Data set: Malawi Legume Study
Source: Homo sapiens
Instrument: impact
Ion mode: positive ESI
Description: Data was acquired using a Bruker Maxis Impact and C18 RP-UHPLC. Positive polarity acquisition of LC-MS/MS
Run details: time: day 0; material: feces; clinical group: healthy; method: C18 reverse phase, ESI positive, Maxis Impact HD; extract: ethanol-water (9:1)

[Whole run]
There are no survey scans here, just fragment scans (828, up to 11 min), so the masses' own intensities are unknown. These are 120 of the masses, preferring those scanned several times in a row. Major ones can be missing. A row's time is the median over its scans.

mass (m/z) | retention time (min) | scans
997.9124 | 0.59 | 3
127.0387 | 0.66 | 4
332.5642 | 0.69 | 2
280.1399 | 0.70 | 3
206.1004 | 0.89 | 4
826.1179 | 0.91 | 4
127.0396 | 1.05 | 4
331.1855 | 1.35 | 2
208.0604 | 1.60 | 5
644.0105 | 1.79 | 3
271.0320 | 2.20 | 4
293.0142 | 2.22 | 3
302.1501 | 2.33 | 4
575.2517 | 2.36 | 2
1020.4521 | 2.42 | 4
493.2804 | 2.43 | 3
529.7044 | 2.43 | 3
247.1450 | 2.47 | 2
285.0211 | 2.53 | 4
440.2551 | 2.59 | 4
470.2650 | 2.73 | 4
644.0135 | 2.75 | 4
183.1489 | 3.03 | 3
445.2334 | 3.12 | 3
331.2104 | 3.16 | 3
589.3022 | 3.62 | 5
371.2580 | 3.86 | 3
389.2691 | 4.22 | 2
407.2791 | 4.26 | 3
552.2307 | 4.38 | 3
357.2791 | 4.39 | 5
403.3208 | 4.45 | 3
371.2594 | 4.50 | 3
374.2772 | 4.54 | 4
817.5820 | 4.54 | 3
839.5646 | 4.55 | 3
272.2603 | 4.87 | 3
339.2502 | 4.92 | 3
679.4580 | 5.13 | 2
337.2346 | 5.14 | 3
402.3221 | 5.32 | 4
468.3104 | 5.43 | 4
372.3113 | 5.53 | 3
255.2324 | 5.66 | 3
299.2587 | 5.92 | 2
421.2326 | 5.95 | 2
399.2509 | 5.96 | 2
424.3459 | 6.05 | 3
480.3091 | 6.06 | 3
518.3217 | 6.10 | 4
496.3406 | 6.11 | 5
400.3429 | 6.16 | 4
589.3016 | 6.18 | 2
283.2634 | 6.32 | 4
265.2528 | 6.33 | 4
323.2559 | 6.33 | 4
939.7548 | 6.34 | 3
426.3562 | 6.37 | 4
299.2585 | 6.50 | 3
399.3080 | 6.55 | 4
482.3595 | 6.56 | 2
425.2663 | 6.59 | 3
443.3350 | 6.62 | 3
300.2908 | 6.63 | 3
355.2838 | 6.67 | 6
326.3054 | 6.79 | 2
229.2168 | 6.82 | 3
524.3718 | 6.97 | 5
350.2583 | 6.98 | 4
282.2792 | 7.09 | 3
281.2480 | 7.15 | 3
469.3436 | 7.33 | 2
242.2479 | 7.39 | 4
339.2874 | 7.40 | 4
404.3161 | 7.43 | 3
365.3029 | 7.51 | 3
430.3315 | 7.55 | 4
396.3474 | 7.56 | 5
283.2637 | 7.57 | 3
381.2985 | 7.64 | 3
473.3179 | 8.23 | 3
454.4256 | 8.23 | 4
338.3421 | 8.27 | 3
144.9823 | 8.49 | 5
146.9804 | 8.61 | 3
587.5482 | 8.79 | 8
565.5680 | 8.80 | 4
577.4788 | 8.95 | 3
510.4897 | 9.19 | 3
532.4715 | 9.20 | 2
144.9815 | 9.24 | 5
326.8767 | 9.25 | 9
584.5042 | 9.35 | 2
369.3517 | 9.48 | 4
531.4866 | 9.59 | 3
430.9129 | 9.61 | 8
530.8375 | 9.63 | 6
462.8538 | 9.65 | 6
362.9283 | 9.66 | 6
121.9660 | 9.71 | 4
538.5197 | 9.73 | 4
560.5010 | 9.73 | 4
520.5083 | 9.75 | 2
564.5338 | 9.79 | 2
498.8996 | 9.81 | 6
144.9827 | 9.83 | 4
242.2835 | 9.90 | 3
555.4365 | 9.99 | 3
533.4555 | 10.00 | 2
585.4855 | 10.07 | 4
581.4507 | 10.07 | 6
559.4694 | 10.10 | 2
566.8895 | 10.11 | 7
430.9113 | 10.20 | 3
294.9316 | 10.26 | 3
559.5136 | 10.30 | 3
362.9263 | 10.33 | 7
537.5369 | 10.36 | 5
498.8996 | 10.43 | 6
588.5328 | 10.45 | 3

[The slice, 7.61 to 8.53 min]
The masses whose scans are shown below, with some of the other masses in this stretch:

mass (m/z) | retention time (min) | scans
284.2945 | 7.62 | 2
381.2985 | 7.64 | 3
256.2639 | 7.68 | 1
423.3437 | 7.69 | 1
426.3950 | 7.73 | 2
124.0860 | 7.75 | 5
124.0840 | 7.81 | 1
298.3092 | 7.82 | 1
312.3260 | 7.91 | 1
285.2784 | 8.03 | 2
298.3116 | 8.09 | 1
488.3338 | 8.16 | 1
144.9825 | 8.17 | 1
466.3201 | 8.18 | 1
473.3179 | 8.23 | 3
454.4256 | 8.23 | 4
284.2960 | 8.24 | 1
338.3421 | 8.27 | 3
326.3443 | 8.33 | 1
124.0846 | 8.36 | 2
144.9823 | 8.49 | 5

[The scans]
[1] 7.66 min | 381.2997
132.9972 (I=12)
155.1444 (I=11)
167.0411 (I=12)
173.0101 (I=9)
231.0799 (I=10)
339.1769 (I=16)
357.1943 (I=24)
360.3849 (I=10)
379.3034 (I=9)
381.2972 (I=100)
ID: Best ion formula, uncertain: C23H41O4+. This scan alone may not settle the call.

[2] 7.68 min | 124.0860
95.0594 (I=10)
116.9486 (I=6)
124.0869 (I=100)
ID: Likely formula C6H9N3 ([M+H]+, ion C6H10N3+). This scan alone may not settle the call.
Chance of each structure for C6H9N3 [M+H]+:
  5-ethenyl-2-methylimidazol-1-amine, C=Cc1cnc(C)n1N (0.21)
  3,3'-Iminobispropanenitrile, N#CCCNCCC#N (0.06)
  2,5-dimethylpyrimidin-4-amine, Cc1ncc(C)c(N)n1 (0.04)
  none of these (0.69)
Fragment ions:
  95.0594 C5H7N2+ loss of CH3N
  124.0869 C6H10N3+ precursor

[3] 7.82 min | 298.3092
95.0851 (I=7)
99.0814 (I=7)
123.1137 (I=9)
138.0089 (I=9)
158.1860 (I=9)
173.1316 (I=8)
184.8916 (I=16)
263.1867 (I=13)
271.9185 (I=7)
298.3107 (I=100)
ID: The ion is C19H40NO+. This scan alone may not settle the call.

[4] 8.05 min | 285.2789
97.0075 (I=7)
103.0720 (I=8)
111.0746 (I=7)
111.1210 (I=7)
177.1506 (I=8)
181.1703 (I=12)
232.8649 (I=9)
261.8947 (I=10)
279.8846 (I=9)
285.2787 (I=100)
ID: The ion is C18H37O2+. This scan alone may not settle the call.

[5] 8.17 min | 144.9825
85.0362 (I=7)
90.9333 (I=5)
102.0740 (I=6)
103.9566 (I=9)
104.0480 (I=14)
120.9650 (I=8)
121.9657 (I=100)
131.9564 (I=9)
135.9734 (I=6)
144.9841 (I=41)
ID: Reads as inorganic or metal-containing ion.

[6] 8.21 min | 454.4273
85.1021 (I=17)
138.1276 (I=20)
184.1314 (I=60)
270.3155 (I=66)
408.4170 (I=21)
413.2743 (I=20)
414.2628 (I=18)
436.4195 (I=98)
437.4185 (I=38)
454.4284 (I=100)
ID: The ion is C28H56NO3+. This scan alone may not settle the call.
Fragment ions:
  85.1021 C6H13+
  138.1276 C9H16N+
  184.1314 C10H18NO2+
  270.3155 C18H40N+
  408.4170 C27H54NO+ loss of CH2O2
  454.4284 C28H56NO3+ precursor

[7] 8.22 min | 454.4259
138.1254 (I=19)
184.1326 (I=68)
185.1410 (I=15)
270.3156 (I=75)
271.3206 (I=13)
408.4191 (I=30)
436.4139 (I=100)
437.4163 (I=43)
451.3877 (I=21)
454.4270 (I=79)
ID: [M+H]+ of C28H55NO3; a weak lead is 10-(octadecylamino)-10-oxodecanoic acid, CCCCCCCCCCCCCCCCCCNC(=O)CCCCCCCCC(=O)O or something close to it. Likely class: Fatty Acyls.
Fragment ions:
  184.1326 C10H18NO2+
  270.3156 C18H40N+
  408.4191 C27H54NO+ loss of CH2O2
  436.4139 C28H54NO2+ loss of H2O
  454.4270 C28H56NO3+ precursor

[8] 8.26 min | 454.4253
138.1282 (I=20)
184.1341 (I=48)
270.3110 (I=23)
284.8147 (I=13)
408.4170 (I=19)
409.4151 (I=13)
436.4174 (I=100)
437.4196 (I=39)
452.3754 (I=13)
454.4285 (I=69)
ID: Likely formula C28H55NO3 ([M+H]+, ion C28H56NO3+). This scan alone may not settle the call.
Chance of each structure for C28H55NO3 [M+H]+:
  10-(octadecylamino)-10-oxodecanoic acid, CCCCCCCCCCCCCCCCCCNC(=O)CCCCCCCCC(=O)O (0.13)
  4-(didodecylamino)-4-oxobutanoic acid, CCCCCCCCCCCCN(CCCCCCCCCCCC)C(=O)CCC(=O)O (0.03)
  none of these (0.84)
Fragment ions:
  138.1282 C9H16N+
  184.1341 C10H18NO2+
  408.4170 C27H54NO+ loss of CH2O2
  436.4174 C28H54NO2+ loss of H2O
  454.4285 C28H56NO3+ precursor

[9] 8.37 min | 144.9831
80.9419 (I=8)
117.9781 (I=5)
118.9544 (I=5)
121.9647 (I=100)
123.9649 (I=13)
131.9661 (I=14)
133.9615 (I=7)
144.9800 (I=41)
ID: Best ion formula, uncertain: C5H2N2NaS+. This scan alone may not settle the call. Much of the strong signal is not assigned to this ion.

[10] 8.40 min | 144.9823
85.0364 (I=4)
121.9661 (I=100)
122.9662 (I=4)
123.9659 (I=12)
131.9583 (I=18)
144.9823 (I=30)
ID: Reads as inorganic or metal-containing ion.

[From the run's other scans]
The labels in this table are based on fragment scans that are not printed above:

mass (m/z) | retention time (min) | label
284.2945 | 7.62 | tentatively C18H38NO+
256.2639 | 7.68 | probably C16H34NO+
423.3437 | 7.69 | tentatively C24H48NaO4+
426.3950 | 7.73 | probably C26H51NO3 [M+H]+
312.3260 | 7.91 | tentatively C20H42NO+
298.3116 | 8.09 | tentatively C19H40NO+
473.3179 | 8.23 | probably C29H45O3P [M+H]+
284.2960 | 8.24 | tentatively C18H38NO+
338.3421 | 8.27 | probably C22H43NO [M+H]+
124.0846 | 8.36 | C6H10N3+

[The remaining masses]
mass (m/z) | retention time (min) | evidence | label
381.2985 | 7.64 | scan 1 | tentatively C23H41O4+
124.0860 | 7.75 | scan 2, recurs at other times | probably C6H9N3 [M+H]+ (perhaps background, or a peak's tail)
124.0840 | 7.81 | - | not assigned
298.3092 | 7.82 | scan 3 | probably C19H40NO+
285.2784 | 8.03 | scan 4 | probably C18H37O2+
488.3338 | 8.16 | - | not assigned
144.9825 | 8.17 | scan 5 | probably an inorganic or metal-containing ion
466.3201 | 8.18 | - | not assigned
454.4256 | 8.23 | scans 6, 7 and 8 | tentatively 10-(octadecylamino)-10-oxodecanoic acid or an isomer, C28H55NO3 [M+H]+, usually a lab contaminant
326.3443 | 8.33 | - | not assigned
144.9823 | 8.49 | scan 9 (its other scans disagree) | tentatively C5H2N2NaS+ (the spectrum may be mixed)